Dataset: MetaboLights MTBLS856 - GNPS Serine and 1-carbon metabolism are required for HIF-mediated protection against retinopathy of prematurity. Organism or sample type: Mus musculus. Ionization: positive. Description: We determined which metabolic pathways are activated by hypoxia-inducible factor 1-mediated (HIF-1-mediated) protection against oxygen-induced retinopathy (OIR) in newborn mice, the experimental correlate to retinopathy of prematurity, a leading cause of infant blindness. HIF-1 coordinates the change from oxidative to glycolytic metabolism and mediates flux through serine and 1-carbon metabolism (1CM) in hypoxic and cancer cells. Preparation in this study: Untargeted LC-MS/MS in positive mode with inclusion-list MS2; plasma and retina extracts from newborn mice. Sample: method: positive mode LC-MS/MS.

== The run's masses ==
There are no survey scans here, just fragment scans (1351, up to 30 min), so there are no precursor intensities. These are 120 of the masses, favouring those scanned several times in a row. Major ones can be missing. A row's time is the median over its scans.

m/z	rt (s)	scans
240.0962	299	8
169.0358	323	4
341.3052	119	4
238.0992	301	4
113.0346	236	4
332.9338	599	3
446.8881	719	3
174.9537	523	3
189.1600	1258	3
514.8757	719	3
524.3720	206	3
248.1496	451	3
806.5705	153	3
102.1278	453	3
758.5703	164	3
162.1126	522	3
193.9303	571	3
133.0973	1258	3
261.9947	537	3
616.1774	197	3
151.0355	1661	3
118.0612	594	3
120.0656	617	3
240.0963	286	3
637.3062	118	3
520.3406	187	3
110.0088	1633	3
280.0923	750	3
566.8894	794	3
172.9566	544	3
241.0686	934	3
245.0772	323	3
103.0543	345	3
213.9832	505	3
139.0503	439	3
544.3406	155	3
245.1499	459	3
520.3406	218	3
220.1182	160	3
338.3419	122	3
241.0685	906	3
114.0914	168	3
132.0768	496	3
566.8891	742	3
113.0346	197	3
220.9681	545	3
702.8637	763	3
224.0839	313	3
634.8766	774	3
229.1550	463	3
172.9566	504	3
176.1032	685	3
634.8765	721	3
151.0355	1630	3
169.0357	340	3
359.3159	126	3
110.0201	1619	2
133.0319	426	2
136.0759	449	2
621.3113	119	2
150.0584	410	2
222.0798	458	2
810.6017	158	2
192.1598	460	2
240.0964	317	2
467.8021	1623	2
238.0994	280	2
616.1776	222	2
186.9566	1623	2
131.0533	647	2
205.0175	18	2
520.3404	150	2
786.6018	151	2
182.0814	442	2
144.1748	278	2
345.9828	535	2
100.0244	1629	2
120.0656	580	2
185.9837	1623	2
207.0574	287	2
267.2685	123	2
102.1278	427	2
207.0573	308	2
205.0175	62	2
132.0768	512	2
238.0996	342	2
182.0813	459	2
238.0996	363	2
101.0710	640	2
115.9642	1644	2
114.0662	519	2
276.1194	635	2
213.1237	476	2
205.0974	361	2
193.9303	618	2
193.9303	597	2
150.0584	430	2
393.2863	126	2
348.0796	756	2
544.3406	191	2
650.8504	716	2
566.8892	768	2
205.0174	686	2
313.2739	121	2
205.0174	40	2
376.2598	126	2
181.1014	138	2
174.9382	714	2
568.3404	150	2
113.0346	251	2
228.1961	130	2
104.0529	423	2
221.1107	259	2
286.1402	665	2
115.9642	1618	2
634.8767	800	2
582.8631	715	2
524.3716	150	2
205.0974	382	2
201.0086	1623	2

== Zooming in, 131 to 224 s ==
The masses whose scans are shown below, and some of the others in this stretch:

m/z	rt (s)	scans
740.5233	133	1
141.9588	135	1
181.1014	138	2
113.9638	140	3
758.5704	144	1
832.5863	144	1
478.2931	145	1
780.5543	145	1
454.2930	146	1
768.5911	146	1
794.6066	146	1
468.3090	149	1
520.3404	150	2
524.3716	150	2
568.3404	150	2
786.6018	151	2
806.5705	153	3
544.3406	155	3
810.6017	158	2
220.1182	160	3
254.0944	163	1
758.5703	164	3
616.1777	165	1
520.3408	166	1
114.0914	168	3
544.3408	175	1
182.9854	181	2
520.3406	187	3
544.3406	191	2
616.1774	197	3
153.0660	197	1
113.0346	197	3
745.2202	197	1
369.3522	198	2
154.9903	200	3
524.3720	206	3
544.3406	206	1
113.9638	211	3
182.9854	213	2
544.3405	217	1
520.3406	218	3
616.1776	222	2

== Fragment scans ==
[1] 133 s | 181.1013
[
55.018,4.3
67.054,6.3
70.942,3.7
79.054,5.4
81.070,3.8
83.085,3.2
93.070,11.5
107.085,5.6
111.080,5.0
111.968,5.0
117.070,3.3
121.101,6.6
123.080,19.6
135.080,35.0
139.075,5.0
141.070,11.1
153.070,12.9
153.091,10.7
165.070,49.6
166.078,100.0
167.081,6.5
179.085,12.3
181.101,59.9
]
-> Ion formula C14H13+; adduct and structure open. Confidence 0.98.
Peaks: m/z 181.101 C14H13+ (precursor); m/z 166.078 C13H10+•; m/z 165.070 C13H9+ (CH4 lost); m/z 153.070 C12H9+ (C2H4 lost); m/z 141.070 C11H9+ (C3H4 lost); m/z 93.070 C7H9+ (C7H4 lost); m/z 79.054 C6H7+ (C8H6 lost); m/z 67.054 C5H7+ (C9H6 lost)

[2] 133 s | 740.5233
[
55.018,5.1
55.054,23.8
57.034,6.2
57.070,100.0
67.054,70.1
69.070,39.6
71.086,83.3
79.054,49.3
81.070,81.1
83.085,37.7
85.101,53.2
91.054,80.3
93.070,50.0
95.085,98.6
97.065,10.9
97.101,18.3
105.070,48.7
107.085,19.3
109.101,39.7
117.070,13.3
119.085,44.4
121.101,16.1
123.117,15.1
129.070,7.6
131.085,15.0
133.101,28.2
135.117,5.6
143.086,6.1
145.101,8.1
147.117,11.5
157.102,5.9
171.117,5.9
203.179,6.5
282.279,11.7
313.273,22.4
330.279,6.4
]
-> Lipid PE 36:4 (C41H74NO8P, [M+H]+); chains and positions are not fixed. Confidence 0.97.
Peaks: m/z 330.279 C22H36NO+; m/z 313.273 C19H37O3+; m/z 282.279 C18H36NO+; m/z 203.179 C15H23+; m/z 171.117 C13H15+; m/z 157.102 C12H13+; m/z 147.117 C11H15+; m/z 145.101 C11H13+; m/z 143.086 C11H11+; m/z 135.117 C10H15+; m/z 133.101 C10H13+; m/z 131.085 C10H11+; m/z 129.070 C10H9+; m/z 123.117 C9H15+; m/z 121.101 C9H13+; m/z 119.085 C9H11+; m/z 117.070 C9H9+; m/z 109.101 C8H13+; m/z 107.085 C8H11+; m/z 105.070 C8H9+; m/z 97.101 C7H13+; m/z 97.065 C6H9O+; m/z 95.085 C7H11+; m/z 93.070 C7H9+; m/z 91.054 C7H7+; m/z 85.101 C6H13+; m/z 83.085 C6H11+; m/z 81.070 C6H9+; m/z 79.054 C6H7+; m/z 71.086 C5H11+; m/z 69.070 C5H9+; m/z 67.054 C5H7+; m/z 57.070 C4H9+; m/z 57.034 C3H5O+; m/z 55.054 C4H7+; m/z 55.018 C3H3O+

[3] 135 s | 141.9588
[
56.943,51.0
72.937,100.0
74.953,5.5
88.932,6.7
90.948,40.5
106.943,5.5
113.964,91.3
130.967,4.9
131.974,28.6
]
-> Likely inorganic or metal-containing ion. Confidence 0.80.

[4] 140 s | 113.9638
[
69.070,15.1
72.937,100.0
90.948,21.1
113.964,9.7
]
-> Probably not a sample metabolite as such: iron adduct ion, FeC2H4NO+. Confidence 0.97.

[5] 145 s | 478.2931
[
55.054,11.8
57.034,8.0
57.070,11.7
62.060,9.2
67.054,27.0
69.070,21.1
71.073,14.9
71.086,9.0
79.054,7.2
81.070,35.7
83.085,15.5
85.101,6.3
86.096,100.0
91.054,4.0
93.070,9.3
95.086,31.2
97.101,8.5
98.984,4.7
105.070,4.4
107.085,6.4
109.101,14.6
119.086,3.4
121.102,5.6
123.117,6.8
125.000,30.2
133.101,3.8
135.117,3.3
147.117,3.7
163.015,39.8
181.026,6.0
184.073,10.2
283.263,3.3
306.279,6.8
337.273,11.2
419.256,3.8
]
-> Tentative composition C23H45NO7P+. Confidence 0.77. Likely class: Glycerophospholipids.
Peaks: m/z 337.273 C21H37O3+ (C2H8NO4P lost); m/z 306.279 C20H36NO+ (C3H9O6P lost); m/z 184.073 C5H15NO4P+; m/z 181.026 C5H10O5P+; m/z 163.015 C5H8O4P+; m/z 125.000 C2H6O4P+; m/z 123.117 C9H15+; m/z 121.102 C9H13+; m/z 109.101 C8H13+; m/z 107.085 C8H11+; m/z 105.070 C8H9+; m/z 98.984 H4O4P+; m/z 97.101 C7H13+; m/z 95.086 C7H11+; m/z 93.070 C7H9+; m/z 86.096 C5H12N+; m/z 85.101 C6H13+; m/z 83.085 C6H11+; m/z 81.070 C6H9+; m/z 79.054 C6H7+; m/z 71.086 C5H11+; m/z 69.070 C5H9+; m/z 67.054 C5H7+; m/z 62.060 C2H8NO+; m/z 57.070 C4H9+; m/z 57.034 C3H5O+; m/z 55.054 C4H7+

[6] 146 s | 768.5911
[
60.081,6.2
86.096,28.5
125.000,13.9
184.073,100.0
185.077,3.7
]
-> Level 3: PC O-36:4 | C44H82NO7P | [M+H]+.
Peaks: m/z 184.073 C5H15NO4P+; m/z 125.000 C2H6O4P+; m/z 86.096 C5H12N+; m/z 60.081 C3H10N+

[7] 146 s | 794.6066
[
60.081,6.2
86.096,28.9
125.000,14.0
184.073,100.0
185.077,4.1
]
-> ether phosphatidylcholine; PC O-38:5; C46H84NO7P; [M+H]+. Sum composition; the individual chains are not resolved.
Peaks: m/z 184.073 C5H15NO4P+; m/z 125.000 C2H6O4P+; m/z 86.096 C5H12N+; m/z 60.081 C3H10N+

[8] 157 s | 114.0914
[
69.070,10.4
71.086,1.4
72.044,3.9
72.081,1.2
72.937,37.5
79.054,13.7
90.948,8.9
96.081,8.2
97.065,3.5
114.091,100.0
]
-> Tentative composition C6H12NO+.

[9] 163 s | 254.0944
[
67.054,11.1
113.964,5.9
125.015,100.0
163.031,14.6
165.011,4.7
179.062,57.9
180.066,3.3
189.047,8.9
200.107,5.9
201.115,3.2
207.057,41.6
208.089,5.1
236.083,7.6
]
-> Ion formula C13H17ClNO2+; adduct and structure open. Confidence 1.00. Likely class: Benzene and substituted derivatives.
Peaks: m/z 236.083 C13H15ClNO+ (H2O lost); m/z 208.089 C12H15ClN+ (CH2O2 lost); m/z 207.057 C12H12ClO+ (CH5NO lost); m/z 200.107 C13H14NO+; m/z 189.047 C12H10Cl+; m/z 179.062 C11H12Cl+ (C2H5NO2 lost); m/z 165.011 C9H6ClO+ (C4H11NO lost); m/z 163.031 C10H8Cl+ (C3H9NO2 lost); m/z 125.015 C7H6Cl+ (C6H11NO2 lost); m/z 67.054 C5H7+ (C8H10ClNO2 lost)

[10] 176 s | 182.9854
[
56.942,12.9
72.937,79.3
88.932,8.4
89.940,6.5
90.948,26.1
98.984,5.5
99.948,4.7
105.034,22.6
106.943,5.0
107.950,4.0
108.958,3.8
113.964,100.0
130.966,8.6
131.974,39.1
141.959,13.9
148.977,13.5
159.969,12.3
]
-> Likely inorganic or metal-containing ion. Confidence 0.80.

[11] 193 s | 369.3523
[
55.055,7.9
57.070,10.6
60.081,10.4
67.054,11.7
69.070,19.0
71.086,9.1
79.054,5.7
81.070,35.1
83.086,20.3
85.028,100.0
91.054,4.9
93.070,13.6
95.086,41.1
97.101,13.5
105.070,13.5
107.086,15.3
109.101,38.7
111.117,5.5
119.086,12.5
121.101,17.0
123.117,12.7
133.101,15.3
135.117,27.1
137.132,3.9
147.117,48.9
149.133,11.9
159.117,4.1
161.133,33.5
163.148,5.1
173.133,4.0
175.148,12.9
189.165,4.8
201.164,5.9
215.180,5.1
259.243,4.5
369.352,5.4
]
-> Ion formula C27H45+; adduct and structure open. Confidence 1.00. Likely class: Steroids and steroid derivatives.
Peaks: m/z 369.352 C27H45+ (precursor); m/z 215.180 C16H23+ (C11H22 lost); m/z 201.164 C15H21+ (C12H24 lost); m/z 175.148 C13H19+ (C14H26 lost); m/z 163.148 C12H19+; m/z 161.133 C12H17+; m/z 159.117 C12H15+; m/z 149.133 C11H17+; m/z 147.117 C11H15+; m/z 135.117 C10H15+; m/z 133.101 C10H13+; m/z 123.117 C9H15+; m/z 121.101 C9H13+; m/z 119.086 C9H11+; m/z 111.117 C8H15+; m/z 109.101 C8H13+; m/z 107.086 C8H11+; m/z 105.070 C8H9+; m/z 97.101 C7H13+; m/z 95.086 C7H11+; m/z 93.070 C7H9+; m/z 91.054 C7H7+; m/z 83.086 C6H11+; m/z 81.070 C6H9+; m/z 79.054 C6H7+; m/z 71.086 C5H11+; m/z 69.070 C5H9+; m/z 67.054 C5H7+; m/z 57.070 C4H9+; m/z 55.055 C4H7+
Possible structures (probability): Cholestan-3-One, CC(C)CCCC(C)C1CCC2C3CCC4CC(=O)CCC4(C)C3CCC12C as [M+H-H2O]+: 18%; 5-beta-cholestan-3-beta,6-beta-diol, CC(C)CCCC(C)C1CCC2C3CC(O)C4CC(O)CCC4(C)C3CCC12C as [M+H-2H2O]+: 7%; 5beta-cholestane-3alpha,7alpha-diol, CC(C)CCCC(C)C1CCC2C3C(O)CC4CC(O)CCC4(C)C3CCC12C as [M+H-2H2O]+: 6%; 5alpha-Hydroxycholesterol, CC(C)CCCC(C)C1CCC2C3CCC4(O)CC(O)CCC4(C)C3CCC12C as [M+H-2H2O]+: 6%; CC(C)CCCC(C)C1CCC2C3CCC4CC(O)CC(O)C4(C)C3CCC12C as [M+H-2H2O]+: 5%; none of these: 58%

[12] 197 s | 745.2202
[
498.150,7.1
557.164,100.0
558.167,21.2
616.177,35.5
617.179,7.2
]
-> Neutral losses: C5H7NO3 to 616.177. Formula candidates: C29H43N2NaO17P+ 0.13. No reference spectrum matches.

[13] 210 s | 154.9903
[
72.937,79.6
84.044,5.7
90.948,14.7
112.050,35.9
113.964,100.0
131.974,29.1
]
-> Likely inorganic or metal-containing ion. Confidence 0.80.

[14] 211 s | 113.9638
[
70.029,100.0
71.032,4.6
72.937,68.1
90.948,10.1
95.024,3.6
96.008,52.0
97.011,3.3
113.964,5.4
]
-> Probably not a sample metabolite as such: iron adduct ion, FeC2H4NO+. This scan alone may not settle the call. Confidence 0.94.

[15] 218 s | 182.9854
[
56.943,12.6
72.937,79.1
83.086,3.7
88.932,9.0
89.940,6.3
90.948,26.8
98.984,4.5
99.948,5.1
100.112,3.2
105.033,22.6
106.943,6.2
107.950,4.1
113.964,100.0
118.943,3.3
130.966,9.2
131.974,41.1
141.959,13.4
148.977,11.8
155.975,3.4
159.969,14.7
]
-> Likely inorganic or metal-containing ion. Confidence 0.80.

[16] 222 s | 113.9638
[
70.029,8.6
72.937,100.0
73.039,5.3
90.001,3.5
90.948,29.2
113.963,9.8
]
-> Likely inorganic or metal-containing ion. Confidence 0.65.

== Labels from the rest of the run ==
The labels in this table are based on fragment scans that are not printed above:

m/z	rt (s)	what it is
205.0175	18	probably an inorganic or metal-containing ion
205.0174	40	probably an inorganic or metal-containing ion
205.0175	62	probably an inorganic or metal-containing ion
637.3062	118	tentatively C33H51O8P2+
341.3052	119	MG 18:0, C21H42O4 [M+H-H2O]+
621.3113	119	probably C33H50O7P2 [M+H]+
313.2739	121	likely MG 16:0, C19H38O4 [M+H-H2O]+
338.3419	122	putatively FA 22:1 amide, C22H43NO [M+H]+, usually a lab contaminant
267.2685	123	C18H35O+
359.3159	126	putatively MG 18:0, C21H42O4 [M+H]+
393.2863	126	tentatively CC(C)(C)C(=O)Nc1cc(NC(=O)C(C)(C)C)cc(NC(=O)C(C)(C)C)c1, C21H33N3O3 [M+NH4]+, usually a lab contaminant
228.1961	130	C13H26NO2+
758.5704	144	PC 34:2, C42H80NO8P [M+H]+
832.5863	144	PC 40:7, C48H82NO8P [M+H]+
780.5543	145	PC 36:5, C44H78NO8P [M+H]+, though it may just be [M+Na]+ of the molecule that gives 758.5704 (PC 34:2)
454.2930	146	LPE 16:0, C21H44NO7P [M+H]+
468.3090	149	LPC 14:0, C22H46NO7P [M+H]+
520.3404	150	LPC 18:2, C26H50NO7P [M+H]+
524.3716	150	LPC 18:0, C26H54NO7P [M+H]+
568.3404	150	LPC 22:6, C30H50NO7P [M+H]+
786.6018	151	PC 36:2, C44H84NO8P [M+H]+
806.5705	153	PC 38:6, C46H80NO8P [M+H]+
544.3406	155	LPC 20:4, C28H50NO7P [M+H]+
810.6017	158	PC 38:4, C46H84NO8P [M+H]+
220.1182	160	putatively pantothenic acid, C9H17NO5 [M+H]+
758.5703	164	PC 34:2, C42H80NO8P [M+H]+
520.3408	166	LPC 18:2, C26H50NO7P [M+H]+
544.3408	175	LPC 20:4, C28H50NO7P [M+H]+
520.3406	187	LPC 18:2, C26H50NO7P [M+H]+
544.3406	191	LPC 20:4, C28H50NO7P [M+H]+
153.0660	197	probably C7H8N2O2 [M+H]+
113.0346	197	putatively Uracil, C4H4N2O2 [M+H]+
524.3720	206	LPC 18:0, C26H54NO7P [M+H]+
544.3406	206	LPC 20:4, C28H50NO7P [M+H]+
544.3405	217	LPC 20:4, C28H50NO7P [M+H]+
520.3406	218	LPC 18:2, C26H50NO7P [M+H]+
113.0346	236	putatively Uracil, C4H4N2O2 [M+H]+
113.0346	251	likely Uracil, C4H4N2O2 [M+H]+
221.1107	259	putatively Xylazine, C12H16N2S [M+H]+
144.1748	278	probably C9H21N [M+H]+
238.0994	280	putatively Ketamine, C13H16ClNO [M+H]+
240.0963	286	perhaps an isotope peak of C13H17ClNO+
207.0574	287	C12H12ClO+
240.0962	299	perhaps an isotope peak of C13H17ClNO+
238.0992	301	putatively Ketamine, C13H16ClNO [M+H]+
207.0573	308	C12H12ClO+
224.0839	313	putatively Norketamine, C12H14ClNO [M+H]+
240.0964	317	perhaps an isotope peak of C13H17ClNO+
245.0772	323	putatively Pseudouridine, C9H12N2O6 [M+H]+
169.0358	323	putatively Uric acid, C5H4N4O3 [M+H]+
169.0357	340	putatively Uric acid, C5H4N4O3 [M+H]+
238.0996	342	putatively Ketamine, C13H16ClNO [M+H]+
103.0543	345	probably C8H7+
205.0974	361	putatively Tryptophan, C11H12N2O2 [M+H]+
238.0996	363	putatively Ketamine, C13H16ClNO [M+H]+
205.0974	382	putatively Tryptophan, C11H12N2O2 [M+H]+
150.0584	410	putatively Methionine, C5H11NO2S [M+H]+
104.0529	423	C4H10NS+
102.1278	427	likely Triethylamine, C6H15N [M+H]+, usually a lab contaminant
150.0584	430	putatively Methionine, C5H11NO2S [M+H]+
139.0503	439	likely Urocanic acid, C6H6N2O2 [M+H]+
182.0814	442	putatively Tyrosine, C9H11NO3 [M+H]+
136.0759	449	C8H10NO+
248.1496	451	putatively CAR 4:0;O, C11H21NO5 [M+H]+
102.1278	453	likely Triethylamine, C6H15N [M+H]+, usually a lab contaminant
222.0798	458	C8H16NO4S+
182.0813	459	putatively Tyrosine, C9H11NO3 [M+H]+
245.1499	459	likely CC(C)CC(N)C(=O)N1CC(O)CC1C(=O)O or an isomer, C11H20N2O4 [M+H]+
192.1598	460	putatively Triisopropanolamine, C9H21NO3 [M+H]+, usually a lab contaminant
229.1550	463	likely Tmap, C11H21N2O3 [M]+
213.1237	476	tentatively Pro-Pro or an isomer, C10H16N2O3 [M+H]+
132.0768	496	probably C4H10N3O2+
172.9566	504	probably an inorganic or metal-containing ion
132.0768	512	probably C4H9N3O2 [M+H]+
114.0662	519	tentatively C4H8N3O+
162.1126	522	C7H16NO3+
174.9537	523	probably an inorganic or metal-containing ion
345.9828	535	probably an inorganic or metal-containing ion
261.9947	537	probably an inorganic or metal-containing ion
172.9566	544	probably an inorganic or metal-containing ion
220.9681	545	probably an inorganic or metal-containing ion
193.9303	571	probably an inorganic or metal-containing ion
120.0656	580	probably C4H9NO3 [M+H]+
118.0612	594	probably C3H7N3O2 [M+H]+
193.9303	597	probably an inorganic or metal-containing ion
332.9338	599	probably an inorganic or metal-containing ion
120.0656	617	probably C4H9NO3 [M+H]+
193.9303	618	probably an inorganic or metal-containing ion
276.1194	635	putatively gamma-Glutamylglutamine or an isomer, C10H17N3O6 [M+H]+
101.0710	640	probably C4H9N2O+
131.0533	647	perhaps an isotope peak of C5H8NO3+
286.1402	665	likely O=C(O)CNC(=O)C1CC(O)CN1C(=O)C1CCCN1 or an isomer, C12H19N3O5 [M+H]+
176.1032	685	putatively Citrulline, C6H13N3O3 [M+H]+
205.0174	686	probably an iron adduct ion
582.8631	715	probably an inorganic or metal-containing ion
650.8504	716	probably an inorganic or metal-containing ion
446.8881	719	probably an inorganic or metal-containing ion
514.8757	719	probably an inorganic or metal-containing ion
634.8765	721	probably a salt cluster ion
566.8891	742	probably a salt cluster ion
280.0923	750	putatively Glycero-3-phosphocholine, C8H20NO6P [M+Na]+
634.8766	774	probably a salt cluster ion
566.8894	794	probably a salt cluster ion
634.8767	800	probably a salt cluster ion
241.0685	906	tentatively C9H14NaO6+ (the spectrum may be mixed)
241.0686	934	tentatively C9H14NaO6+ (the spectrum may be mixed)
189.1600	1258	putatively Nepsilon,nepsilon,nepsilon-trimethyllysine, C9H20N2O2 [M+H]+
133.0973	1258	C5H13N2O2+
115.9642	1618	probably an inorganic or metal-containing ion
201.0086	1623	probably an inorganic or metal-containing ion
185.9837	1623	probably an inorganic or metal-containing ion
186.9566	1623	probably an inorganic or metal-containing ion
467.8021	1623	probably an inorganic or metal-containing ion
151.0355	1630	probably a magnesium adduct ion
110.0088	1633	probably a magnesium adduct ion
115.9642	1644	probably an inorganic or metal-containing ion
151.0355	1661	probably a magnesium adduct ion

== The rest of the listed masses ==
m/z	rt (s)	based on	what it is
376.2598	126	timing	probably [M+H]+ of the molecule that gives 393.2863 (C21H33N3O3), usually a lab contaminant
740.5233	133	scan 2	PE 36:4, C41H74NO8P [M+H]+
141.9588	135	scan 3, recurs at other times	probably an inorganic or metal-containing ion (perhaps background, or a peak's tail)
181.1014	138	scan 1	C14H13+
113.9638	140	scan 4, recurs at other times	probably an iron adduct ion (perhaps background, or a peak's tail)
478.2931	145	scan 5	tentatively C23H45NO7P+
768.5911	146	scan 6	PC O-36:4, C44H82NO7P [M+H]+
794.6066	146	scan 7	PC O-38:5, C46H84NO7P [M+H]+
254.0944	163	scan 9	C13H17ClNO2+
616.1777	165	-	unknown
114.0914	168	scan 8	tentatively C6H12NO+
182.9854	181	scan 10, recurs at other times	probably an inorganic or metal-containing ion (perhaps background, or a peak's tail)
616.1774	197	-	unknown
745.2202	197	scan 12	unknown
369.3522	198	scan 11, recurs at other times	C27H45+ (perhaps background, or a peak's tail)
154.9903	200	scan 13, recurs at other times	probably an inorganic or metal-containing ion (perhaps background, or a peak's tail)
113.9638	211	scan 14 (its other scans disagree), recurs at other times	probably an iron adduct ion (perhaps background, or a peak's tail)
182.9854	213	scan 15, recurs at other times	probably an inorganic or metal-containing ion (perhaps background, or a peak's tail)
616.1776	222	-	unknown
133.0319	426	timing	probably [M+H-NH3]+ of the molecule that gives 150.0584 (putatively Methionine)
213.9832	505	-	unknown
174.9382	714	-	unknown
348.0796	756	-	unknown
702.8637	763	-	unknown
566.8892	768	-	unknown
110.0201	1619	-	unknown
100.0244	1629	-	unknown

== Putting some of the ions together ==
- At 126 s, 2 masses probably come from one molecule, tentatively CC(C)(C)C(=O)Nc1cc(NC(=O)C(C)(C)C)cc(NC(=O)C(C)(C)C)c1 (C21H33N3O3), usually a lab contaminant: 393.2863 [M+NH4]+ and 376.2598 [M+H]+.
- At 430 s, 2 masses probably come from one molecule, putatively Methionine (C5H11NO2S): 150.0584 [M+H]+ and 133.0319 [M+H-NH3]+.